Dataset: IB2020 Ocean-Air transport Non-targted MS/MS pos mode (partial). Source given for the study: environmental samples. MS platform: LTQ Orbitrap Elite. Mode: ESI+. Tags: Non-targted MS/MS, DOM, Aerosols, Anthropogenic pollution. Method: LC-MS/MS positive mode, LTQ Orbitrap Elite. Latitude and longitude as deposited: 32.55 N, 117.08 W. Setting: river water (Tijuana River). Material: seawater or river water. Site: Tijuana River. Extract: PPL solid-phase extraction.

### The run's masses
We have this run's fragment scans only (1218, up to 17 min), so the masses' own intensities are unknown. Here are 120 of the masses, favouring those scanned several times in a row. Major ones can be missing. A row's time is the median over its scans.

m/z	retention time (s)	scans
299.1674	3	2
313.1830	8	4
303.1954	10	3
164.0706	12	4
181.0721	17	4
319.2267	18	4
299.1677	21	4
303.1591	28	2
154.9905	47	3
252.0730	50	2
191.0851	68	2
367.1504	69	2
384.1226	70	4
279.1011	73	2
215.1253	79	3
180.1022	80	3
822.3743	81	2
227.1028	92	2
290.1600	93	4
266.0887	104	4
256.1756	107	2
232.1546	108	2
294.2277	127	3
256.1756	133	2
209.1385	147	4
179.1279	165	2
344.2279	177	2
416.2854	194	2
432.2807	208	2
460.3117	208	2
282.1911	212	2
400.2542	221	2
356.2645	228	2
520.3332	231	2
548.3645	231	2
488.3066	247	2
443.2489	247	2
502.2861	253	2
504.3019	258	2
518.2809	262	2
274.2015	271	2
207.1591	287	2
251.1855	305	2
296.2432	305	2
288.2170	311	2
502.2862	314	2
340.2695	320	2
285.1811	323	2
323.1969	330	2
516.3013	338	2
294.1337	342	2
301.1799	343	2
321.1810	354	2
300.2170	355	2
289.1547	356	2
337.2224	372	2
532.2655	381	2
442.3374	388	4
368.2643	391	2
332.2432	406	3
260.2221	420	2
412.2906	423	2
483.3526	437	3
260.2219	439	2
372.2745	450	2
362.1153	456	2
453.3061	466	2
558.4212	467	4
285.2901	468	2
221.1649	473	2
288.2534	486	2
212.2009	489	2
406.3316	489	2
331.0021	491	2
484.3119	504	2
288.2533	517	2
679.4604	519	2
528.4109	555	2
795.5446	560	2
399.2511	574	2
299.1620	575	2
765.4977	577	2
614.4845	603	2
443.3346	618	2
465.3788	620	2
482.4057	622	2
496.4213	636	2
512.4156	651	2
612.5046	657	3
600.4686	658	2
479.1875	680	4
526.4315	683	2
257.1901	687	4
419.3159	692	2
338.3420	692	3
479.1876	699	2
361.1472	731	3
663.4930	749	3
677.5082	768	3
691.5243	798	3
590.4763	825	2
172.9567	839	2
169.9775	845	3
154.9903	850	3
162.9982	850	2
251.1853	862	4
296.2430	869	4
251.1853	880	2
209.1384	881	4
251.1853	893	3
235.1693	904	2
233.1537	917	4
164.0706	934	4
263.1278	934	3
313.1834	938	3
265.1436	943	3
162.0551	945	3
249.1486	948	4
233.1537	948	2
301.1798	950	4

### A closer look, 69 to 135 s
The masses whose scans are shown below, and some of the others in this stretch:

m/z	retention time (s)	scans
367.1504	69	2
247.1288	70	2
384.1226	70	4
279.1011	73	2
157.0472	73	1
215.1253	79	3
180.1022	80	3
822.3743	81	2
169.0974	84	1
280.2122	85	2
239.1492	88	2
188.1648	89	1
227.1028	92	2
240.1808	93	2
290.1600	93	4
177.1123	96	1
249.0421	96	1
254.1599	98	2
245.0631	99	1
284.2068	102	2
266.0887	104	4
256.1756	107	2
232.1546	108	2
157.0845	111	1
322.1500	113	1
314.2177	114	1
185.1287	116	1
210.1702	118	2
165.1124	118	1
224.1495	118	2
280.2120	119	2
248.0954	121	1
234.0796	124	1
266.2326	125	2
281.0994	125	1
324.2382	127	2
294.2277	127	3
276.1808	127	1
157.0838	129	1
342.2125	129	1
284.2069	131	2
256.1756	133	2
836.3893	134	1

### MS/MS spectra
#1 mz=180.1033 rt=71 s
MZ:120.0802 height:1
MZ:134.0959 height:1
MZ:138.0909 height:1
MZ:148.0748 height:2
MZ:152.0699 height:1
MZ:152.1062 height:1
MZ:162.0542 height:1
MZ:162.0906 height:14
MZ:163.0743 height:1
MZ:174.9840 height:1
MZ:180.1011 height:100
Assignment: Precursor loses H2O to 162.0906. Fragments with one fitting formula: 134.0959 C9H12N+, 120.0802 C8H10N+.

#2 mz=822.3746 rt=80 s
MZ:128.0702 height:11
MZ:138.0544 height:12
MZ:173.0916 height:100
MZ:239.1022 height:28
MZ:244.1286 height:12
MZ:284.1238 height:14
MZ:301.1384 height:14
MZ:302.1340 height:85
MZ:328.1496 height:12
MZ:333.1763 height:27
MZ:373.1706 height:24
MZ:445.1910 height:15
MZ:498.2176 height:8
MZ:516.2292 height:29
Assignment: Best ion formula, uncertain: C33H56N7O17+. Estimated probability 0.69.
Fragment ions:
  128.0702 C6H10NO2+
  138.0544 C7H8NO2+
  173.0916 C7H13N2O3+
  284.1238 C13H14N7O+
  373.1706 C15H25N4O7+
  445.1910 C18H29N4O9+
  498.2176 C21H32N5O9+

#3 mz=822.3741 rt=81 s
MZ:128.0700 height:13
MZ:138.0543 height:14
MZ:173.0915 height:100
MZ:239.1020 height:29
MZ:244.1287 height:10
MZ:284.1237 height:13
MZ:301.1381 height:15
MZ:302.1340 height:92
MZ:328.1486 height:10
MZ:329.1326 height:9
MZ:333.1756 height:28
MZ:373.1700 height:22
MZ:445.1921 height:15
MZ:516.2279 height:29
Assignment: Best ion formula, uncertain: C33H56N7O17+. Estimated probability 0.69.
Fragment ions:
  128.0700 C6H10NO2+
  138.0543 C7H8NO2+
  173.0915 C7H13N2O3+
  301.1381 C13H21N2O6+
  328.1486 C14H22N3O6+
  329.1326 C14H21N2O7+
  333.1756 C13H25N4O6+
  373.1700 C15H25N4O7+
  516.2279 C21H34N5O10+

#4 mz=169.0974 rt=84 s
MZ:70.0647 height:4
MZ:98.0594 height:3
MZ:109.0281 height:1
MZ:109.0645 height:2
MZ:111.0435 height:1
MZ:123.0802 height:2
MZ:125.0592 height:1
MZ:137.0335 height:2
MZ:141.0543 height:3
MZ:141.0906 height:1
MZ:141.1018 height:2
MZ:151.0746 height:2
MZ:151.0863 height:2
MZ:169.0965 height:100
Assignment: Likely formula C8H12N2O2 ([M+H]+, ion C8H13N2O2+). Estimated probability 0.84.
Possible structures for C8H12N2O2 [M+H]+ (probability):
  0.42 Cyclo(-Ala-Pro), CC1N=C(O)C2CCCN2C1=O
  0.03 CN1CC(=O)C2CCCN2C1=O
  0.55 other
Fragment ions:
  70.0647 C4H8N+ loss of C4H5NO2
  98.0594 C5H8NO+ loss of C3H5NO
  109.0281 C6H5O2+ loss of C2H8N2
  109.0645 C7H9O+ loss of CH4N2O
  111.0435 C6H7O2+ loss of C2H6N2
  125.0592 C7H9O2+ loss of CH4N2
  141.1018 C7H13N2O+ loss of CO
  151.0863 C8H11N2O+ loss of H2O
  169.0965 C8H13N2O2+ (precursor)

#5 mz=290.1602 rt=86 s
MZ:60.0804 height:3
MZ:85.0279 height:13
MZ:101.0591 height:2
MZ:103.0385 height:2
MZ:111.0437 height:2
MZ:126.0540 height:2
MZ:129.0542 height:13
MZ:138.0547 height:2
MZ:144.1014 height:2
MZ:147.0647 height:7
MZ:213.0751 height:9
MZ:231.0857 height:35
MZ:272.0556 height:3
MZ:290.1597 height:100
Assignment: Ion formula C13H24NO6+; adduct and structure open. Estimated probability 1.00.
Fragment ions:
  60.0804 C3H10N+
  85.0279 C4H5O2+
  101.0591 C5H9O2+ loss of C8H15NO4
  103.0385 C4H7O3+ loss of C9H17NO3
  111.0437 C6H7O2+ loss of C7H17NO4
  126.0540 C6H8NO2+ loss of C7H16O4
  129.0542 C6H9O3+ loss of C7H15NO3
  138.0547 C7H8NO2+
  144.1014 C7H14NO2+ loss of C6H10O4
  147.0647 C6H11O4+ loss of C7H13NO2
  213.0751 C10H13O5+
  231.0857 C10H15O6+ loss of C3H9N
  290.1597 C13H24NO6+ (precursor)

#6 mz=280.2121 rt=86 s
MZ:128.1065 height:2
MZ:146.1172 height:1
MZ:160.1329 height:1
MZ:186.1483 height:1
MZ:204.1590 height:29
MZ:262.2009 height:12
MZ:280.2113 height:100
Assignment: Likely formula C13H29NO5 ([M+H]+, ion C13H30NO5+). Estimated probability 0.83.
Fragment ions:
  128.1065 C7H14NO+
  186.1483 C10H20NO2+
  204.1590 C10H22NO3+ loss of C3H8O2
  262.2009 C13H28NO4+ loss of H2O
  280.2113 C13H30NO5+ (precursor)

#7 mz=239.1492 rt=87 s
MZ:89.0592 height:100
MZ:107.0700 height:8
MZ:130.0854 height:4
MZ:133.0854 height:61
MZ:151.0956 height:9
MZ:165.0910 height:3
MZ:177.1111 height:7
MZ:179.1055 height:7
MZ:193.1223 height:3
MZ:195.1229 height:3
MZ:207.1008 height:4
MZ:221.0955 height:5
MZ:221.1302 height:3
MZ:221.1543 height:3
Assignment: Formula candidates: C10H23O6+, score 0.81. Top candidate: [M+H]+ of C10H22O6. If C10H23O6+: fragment formulas: 177.1111 C8H17O4+, 151.0956 C6H15O4+, 133.0854 C6H13O3+, 107.0700 C4H11O3+, 89.0592 C4H9O2+. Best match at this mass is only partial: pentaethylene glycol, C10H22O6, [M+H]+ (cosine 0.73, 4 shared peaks).

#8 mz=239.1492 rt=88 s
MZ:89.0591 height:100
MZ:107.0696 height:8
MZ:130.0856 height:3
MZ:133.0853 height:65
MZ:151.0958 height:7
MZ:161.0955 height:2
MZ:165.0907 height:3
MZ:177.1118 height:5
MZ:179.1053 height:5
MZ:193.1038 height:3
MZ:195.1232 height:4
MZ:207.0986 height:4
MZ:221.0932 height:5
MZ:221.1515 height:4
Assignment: Formula candidates: C10H23O6+, score 0.84. Top candidate: [M+H]+ of C10H22O6. If C10H23O6+: assigned ions: 177.1118 C8H17O4+, 151.0958 C6H15O4+, 133.0853 C6H13O3+, 107.0696 C4H11O3+, 89.0591 C4H9O2+. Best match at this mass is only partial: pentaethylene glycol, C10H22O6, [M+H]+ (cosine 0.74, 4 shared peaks).

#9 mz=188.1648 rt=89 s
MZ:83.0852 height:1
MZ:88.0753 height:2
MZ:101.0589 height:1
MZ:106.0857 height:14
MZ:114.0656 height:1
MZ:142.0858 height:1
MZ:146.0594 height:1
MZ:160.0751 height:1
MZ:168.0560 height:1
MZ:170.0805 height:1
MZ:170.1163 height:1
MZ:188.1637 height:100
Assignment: Likely formula C10H21NO2 ([M+H]+, ion C10H22NO2+). Estimated probability 0.97.
Possible structures for C10H21NO2 [M+H]+ (probability):
  0.29 Cyclohexyldiethanolamine, OCCN(CCO)C1CCCCC1
  0.71 other
Fragment ions:
  83.0852 C6H11+ loss of C4H11NO2
  88.0753 C4H10NO+ loss of C6H12O
  101.0589 C5H9O2+ loss of C5H13N
  106.0857 C4H12NO2+ loss of C6H10
  188.1637 C10H22NO2+ (precursor)

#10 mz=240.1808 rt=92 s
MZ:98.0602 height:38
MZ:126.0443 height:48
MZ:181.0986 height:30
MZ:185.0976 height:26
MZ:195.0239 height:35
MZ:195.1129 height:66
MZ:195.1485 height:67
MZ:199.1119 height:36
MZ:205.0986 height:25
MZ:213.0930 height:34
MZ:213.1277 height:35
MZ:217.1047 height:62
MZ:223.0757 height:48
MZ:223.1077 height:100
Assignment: Ion formula C10H26NO5+; adduct and structure open. This scan alone may not settle the call. Much of the strong signal is not assigned to this ion.

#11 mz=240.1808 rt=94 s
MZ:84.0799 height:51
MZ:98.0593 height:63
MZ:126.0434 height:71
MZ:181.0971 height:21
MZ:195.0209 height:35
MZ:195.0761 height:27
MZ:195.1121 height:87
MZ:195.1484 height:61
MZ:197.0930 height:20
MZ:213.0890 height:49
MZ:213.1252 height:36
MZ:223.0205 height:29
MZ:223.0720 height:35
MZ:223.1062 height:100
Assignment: Ion formula C10H26NO5+; adduct and structure open. This scan alone may not settle the call. Much of the strong signal is not assigned to this ion.

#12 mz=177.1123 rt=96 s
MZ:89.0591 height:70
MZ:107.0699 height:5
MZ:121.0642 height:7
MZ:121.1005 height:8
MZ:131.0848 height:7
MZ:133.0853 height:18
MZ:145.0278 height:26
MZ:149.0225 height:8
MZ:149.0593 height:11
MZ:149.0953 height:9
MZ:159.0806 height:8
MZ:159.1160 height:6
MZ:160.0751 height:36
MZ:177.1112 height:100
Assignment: Best ion formula, uncertain: C8H17O4+.

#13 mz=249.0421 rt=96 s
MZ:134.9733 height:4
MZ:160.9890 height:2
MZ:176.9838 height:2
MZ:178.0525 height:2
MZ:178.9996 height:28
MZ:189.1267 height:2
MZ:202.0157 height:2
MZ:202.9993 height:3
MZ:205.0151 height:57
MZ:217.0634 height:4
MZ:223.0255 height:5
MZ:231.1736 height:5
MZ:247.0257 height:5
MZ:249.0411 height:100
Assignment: Probably not a sample metabolite as such: iron adduct ion, FeC8H17O5+. Estimated probability 0.78.

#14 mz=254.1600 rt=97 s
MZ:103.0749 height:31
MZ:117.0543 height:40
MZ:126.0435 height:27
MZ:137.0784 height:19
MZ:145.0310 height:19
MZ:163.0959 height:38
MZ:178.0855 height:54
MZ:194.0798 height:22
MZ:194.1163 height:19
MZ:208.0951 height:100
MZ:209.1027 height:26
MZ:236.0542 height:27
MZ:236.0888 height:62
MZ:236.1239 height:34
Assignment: Ion formula C10H24NO6+; adduct and structure open. This scan alone may not settle the call.

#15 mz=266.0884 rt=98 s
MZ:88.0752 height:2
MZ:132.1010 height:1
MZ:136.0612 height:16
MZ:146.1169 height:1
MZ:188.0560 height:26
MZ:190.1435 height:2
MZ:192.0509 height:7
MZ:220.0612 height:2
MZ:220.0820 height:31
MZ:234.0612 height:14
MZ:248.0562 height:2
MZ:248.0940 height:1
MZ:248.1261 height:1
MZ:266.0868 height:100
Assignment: Likely formula C10H11N5O4 ([M+H]+, ion C10H12N5O4+). Estimated probability 0.95. Class: Carboxylic acids and derivatives.
Possible structures for C10H11N5O4 [M+H]+ (probability):
  0.10 COC(=O)CC(Nc1ncnc2nc[nH]c12)C(=O)O (in silico)
  0.04 2-(7H-purin-6-ylamino)pentanedioic acid, O=C(O)CCC(Nc1ncnc2nc[nH]c12)C(=O)O
  0.86 other
Fragment ions:
  136.0612 C5H6N5+ loss of C5H6O4
  188.0560 C8H6N5O+ loss of C2H6O3
  192.0509 C7H6N5O2+ loss of C3H6O2
  220.0820 C9H10N5O2+ loss of CH2O2
  234.0612 C9H8N5O3+ loss of CH4O
  266.0868 C10H12N5O4+ (precursor)

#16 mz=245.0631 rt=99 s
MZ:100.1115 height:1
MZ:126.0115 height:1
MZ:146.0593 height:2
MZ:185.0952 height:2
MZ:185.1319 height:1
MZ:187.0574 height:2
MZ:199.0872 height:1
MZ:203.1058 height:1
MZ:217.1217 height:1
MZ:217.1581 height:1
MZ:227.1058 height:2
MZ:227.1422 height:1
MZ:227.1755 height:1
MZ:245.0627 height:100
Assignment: No annotation.

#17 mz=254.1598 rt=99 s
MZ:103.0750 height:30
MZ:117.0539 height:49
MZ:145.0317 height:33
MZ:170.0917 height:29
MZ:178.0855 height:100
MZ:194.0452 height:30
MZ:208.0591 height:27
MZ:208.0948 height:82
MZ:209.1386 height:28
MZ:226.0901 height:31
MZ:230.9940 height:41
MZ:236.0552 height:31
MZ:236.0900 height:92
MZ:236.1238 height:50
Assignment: Fragments with one fitting formula: 170.0917 C7H12N3O2+, 103.0750 C5H11O2+.

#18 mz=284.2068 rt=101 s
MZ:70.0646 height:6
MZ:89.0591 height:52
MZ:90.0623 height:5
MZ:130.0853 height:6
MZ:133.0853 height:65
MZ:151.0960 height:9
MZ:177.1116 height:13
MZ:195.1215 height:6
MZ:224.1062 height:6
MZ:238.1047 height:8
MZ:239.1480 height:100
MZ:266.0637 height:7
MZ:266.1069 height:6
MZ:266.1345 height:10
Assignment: Likely formula C12H26O6 ([M+NH4]+, ion C12H30NO6+). Estimated probability 0.90. Class: Organooxygen compounds.
Possible structures for C12H26O6 [M+NH4]+ (probability):
  0.41 3,6,9,12,15-Pentaoxaheptadecan-1-ol, CCOCCOCCOCCOCCOCCO
  0.59 other
Fragment ions:
  89.0591 C4H9O2+
  133.0853 C6H13O3+
  151.0960 C6H15O4+ loss of C6H15NO2
  195.1215 C8H19O5+ loss of C4H11NO
  239.1480 C10H23O6+ loss of C2H7N

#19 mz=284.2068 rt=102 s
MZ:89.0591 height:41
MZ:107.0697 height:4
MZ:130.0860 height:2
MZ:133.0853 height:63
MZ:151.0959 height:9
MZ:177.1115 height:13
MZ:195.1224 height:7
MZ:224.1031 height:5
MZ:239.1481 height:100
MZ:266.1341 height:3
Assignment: [M+NH4]+ of C12H26O6; best candidate, uncertain: 3,6,9,12,15-Pentaoxaheptadecan-1-ol, CCOCCOCCOCCOCCOCCO. Estimated probability 0.54. Class: Organooxygen compounds.
Possible structures for C12H26O6 [M+NH4]+ (probability):
  0.54 3,6,9,12,15-Pentaoxaheptadecan-1-ol, CCOCCOCCOCCOCCOCCO
  0.46 other
Fragment ions:
  89.0591 C4H9O2+
  107.0697 C4H11O3+ loss of C8H19NO3
  133.0853 C6H13O3+
  151.0959 C6H15O4+ loss of C6H15NO2
  195.1224 C8H19O5+ loss of C4H11NO
  239.1481 C10H23O6+ loss of C2H7N

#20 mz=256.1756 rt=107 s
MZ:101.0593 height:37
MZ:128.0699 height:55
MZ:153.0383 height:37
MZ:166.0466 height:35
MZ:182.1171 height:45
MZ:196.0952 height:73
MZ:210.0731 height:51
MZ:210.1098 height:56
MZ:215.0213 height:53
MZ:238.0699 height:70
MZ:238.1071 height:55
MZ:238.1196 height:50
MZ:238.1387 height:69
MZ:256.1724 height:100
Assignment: Best ion formula, uncertain: C10H26NO6+. This ion alone may not settle the call.

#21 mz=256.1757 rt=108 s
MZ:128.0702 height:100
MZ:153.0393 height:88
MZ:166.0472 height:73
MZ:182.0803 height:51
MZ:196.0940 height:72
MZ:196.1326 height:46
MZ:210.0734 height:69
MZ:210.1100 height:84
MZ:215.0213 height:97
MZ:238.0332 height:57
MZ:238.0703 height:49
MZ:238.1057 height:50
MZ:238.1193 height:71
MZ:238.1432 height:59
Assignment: Best ion formula, uncertain: C10H26NO6+. This ion alone may not settle the call.

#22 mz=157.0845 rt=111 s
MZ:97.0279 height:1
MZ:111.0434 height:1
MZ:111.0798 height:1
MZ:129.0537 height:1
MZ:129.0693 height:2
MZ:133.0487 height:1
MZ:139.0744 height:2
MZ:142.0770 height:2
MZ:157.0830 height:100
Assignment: Fragments with one fitting formula: 129.0537 C6H9O3+, 111.0798 C7H11O+, 111.0434 C6H7O2+, 97.0279 C5H5O2+.

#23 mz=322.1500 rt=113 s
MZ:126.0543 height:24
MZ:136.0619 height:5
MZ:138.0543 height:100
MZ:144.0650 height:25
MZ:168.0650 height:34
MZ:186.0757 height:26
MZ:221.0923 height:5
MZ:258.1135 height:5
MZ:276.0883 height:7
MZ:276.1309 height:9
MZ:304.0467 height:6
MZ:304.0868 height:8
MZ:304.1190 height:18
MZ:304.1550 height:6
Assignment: Likely formula C13H23NO8 ([M+H]+, ion C13H24NO8+). Estimated probability 0.94. Class: Organooxygen compounds.
Fragment ions:
  126.0543 C6H8NO2+ loss of C7H16O6
  138.0543 C7H8NO2+
  144.0650 C6H10NO3+ loss of C7H14O5
  168.0650 C8H10NO3+
  186.0757 C8H12NO4+ loss of C5H12O4

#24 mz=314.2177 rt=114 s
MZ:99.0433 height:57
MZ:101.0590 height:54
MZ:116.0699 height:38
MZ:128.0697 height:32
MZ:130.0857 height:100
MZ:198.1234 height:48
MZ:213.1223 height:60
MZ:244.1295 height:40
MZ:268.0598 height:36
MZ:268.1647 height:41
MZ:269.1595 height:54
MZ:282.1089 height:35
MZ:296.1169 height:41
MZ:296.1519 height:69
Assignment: Best ion formula, uncertain: C13H32NO7+. This scan alone may not settle the call.

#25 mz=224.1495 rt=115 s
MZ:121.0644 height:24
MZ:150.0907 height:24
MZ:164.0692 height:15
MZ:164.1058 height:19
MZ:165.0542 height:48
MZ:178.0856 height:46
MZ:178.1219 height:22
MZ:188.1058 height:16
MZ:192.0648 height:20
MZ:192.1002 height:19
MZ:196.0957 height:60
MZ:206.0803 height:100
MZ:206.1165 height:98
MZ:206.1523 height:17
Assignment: Fragments with one fitting formula: 164.1058 C10H14NO+, 150.0907 C9H12NO+.

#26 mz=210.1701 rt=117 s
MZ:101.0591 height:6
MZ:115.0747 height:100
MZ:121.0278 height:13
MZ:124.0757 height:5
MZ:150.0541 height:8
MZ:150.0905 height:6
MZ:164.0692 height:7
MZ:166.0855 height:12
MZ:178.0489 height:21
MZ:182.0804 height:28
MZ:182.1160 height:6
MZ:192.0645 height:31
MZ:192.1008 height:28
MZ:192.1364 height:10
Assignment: Best ion formula, uncertain: C9H24NO4+. This ion alone may not settle the call.

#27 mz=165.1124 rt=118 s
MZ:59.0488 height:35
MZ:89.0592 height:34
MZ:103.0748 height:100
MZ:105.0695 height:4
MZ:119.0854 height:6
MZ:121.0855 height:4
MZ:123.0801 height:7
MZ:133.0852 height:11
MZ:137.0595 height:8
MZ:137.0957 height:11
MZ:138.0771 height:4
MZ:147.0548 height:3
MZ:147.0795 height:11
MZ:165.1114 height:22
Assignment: Likely Triethylene glycol monomethyl ether, COCCOCCOCCO (C7H16O4, [M+H]+). Estimated probability 0.72. Class: Organooxygen compounds.
Possible structures for C7H16O4 [M+H]+ (probability):
  0.72 Triethylene glycol monomethyl ether, COCCOCCOCCO
  0.28 other
Fragment ions:
  59.0488 C3H7O+ loss of C4H10O3
  89.0592 C4H9O2+ loss of C3H8O2
  103.0748 C5H11O2+ loss of C2H6O2
  133.0852 C6H13O3+ loss of CH4O
  165.1114 C7H17O4+ (precursor)

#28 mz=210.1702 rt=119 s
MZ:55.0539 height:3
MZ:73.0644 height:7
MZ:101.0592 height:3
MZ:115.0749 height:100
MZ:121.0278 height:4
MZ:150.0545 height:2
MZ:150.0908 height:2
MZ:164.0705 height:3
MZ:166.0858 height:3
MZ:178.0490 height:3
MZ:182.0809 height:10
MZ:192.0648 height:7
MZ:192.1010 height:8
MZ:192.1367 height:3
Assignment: Best ion formula, uncertain: C9H24NO4+. This ion alone may not settle the call. Estimated probability 0.76.
Fragment ions:
  73.0644 C4H9O+
  115.0749 C6H11O2+

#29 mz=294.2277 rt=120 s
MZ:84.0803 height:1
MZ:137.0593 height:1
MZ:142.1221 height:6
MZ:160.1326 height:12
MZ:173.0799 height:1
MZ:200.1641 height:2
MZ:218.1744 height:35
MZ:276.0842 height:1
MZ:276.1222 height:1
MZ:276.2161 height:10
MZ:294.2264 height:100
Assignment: Likely formula C14H31NO5 ([M+H]+, ion C14H32NO5+). Estimated probability 0.88.
Fragment ions:
  142.1221 C8H16NO+
  160.1326 C8H18NO2+ loss of C6H14O3
  200.1641 C11H22NO2+
  218.1744 C11H24NO3+ loss of C3H8O2
  276.2161 C14H30NO4+ loss of H2O
  294.2264 C14H32NO5+ (precursor)

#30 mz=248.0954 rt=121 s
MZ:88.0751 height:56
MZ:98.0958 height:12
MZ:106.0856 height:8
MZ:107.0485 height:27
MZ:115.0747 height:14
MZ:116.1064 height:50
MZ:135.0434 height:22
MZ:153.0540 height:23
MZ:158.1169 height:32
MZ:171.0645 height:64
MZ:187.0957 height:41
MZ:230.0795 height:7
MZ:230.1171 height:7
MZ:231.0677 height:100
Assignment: Best ion formula, uncertain: C10H18NO4S+. Estimated probability 0.77.
Fragment ions:
  107.0485 C7H7O+
  115.0747 C6H11O2+ loss of C4H7NO2S
  135.0434 C8H7O2+
  153.0540 C8H9O3+
  158.1169 C8H16NO2+ loss of C2H2O2S
  171.0645 C8H11O4+ loss of C2H7NS
  187.0957 C9H15O4+ loss of CH3NS
  231.0677 C10H15O4S+ loss of NH3

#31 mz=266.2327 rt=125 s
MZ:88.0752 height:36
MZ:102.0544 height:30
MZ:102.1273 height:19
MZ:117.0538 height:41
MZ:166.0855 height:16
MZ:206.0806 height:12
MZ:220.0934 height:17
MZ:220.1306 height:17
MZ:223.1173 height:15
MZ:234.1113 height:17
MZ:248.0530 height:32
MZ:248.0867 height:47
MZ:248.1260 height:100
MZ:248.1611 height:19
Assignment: Fragments with one fitting formula: 102.1273 C6H16N+.

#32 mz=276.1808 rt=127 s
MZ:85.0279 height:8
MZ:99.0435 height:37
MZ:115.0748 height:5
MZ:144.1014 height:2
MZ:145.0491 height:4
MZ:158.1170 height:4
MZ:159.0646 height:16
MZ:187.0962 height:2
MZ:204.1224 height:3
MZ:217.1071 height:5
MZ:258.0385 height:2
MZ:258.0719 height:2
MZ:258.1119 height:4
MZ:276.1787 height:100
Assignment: Ion formula C13H26NO5+; adduct and structure open. Estimated probability 0.98.
Fragment ions:
  85.0279 C4H5O2+ loss of C9H21NO3
  99.0435 C5H7O2+ loss of C8H19NO3
  115.0748 C6H11O2+ loss of C7H15NO3
  144.1014 C7H14NO2+ loss of C6H12O3
  145.0491 C6H9O4+ loss of C7H17NO
  158.1170 C8H16NO2+ loss of C5H10O3
  159.0646 C7H11O4+ loss of C6H15NO
  187.0962 C9H15O4+ loss of C4H11NO
  204.1224 C9H18NO4+ loss of C4H8O
  276.1787 C13H26NO5+ (precursor)

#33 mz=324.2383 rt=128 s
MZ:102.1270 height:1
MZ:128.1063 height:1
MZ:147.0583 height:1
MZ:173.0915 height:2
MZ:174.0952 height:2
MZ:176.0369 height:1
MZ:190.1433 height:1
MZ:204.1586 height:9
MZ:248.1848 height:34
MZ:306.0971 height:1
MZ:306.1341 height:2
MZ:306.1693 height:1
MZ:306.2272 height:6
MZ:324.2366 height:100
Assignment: Likely formula C15H33NO6 ([M+H]+, ion C15H34NO6+). Estimated probability 0.77. Class: Organonitrogen compounds.
Possible structures for C15H33NO6 [M+H]+ (probability):
  0.41 CC(O)COCCN(CCOCC(C)O)CCOCC(C)O
  0.06 OCCCOCCN(CCOCCCO)CCOCCCO
  0.53 other
Fragment ions:
  190.1433 C9H20NO3+ loss of C6H14O3
  204.1586 C10H22NO3+ loss of C5H12O3
  248.1848 C12H26NO4+ loss of C3H8O2
  324.2366 C15H34NO6+ (precursor)

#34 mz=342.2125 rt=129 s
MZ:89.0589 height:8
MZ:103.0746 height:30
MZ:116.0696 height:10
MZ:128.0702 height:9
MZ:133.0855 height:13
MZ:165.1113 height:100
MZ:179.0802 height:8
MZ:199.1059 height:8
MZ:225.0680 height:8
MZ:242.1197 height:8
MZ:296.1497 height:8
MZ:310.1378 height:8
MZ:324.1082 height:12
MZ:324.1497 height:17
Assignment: Fragments with one fitting formula: 165.1113 C7H17O4+, 133.0855 C6H13O3+, 128.0702 C6H10NO2+, 103.0746 C5H11O2+, 89.0589 C4H9O2+. Formula candidates: C14H32NO8+, score 0.47.

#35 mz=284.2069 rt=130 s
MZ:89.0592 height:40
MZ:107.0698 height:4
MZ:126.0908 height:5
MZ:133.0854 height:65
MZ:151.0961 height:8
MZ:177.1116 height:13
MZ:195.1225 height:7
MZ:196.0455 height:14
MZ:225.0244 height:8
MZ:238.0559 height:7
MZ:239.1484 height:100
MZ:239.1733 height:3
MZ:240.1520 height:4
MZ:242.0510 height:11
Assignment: [M+NH4]+ of C12H26O6; best candidate, uncertain: 3,6,9,12,15-Pentaoxaheptadecan-1-ol, CCOCCOCCOCCOCCOCCO. Estimated probability 0.52. Class: Organooxygen compounds.
Possible structures for C12H26O6 [M+NH4]+ (probability):
  0.52 3,6,9,12,15-Pentaoxaheptadecan-1-ol, CCOCCOCCOCCOCCOCCO
  0.48 other
Fragment ions:
  89.0592 C4H9O2+
  133.0854 C6H13O3+
  151.0961 C6H15O4+ loss of C6H15NO2
  195.1225 C8H19O5+ loss of C4H11NO
  239.1484 C10H23O6+ loss of C2H7N

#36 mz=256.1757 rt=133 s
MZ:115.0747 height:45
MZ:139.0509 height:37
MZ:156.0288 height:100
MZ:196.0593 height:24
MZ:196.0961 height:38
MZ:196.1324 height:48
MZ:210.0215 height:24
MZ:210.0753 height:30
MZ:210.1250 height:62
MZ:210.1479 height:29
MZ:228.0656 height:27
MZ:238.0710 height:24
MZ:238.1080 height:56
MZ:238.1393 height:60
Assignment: Best ion formula, uncertain: C10H26NO6+. This ion alone may not settle the call.

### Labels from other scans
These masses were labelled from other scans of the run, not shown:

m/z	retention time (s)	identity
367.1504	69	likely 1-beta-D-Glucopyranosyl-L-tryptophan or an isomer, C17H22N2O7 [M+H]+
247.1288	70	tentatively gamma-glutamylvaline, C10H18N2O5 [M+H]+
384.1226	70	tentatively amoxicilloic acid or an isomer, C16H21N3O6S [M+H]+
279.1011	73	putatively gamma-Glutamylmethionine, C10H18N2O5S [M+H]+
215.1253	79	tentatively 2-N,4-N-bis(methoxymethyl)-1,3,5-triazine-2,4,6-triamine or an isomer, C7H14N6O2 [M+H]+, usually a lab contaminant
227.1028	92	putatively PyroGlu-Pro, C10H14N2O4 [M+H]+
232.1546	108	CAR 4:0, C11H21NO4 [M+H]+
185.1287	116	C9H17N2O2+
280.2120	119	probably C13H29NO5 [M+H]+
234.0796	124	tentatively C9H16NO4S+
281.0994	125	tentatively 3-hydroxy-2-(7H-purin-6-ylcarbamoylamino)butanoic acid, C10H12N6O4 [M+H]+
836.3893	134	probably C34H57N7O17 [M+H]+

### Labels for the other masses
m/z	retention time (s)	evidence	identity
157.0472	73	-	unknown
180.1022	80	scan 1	unknown
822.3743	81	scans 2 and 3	tentatively C33H56N7O17+
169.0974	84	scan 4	probably C8H12N2O2 [M+H]+
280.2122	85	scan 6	probably C13H29NO5 [M+H]+
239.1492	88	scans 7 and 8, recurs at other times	unknown (perhaps background, or a peak's tail)
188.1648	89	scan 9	probably C10H21NO2 [M+H]+
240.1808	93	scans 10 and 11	probably C10H26NO5+ (the spectrum may be mixed)
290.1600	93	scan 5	C13H24NO6+
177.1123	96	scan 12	tentatively C8H17O4+
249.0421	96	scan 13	probably an iron adduct ion
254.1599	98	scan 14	probably C10H24NO6+
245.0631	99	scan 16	unknown
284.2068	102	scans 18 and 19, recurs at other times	tentatively 3,6,9,12,15-Pentaoxaheptadecan-1-ol, C12H26O6 [M+NH4]+, usually a lab contaminant (perhaps background, or a peak's tail)
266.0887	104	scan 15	probably C10H11N5O4 [M+H]+
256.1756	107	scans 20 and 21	tentatively C10H26NO6+, in a PEG-type series, so probably a contaminant
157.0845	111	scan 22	unknown
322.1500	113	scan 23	probably C13H23NO8 [M+H]+
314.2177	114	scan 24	tentatively C13H32NO7+
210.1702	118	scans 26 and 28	tentatively C9H24NO4+
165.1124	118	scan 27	likely Triethylene glycol monomethyl ether, C7H16O4 [M+H]+, usually a lab contaminant
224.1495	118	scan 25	unknown
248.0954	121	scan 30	tentatively C10H18NO4S+
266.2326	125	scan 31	unknown
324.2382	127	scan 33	probably C15H33NO6 [M+H]+
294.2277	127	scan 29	probably C14H31NO5 [M+H]+
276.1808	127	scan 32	C13H26NO5+
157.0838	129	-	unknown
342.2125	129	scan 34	unknown
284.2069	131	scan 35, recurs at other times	tentatively 3,6,9,12,15-Pentaoxaheptadecan-1-ol, C12H26O6 [M+NH4]+, usually a lab contaminant (perhaps background, or a peak's tail)
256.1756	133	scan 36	tentatively C10H26NO6+, in a PEG-type series, so probably a contaminant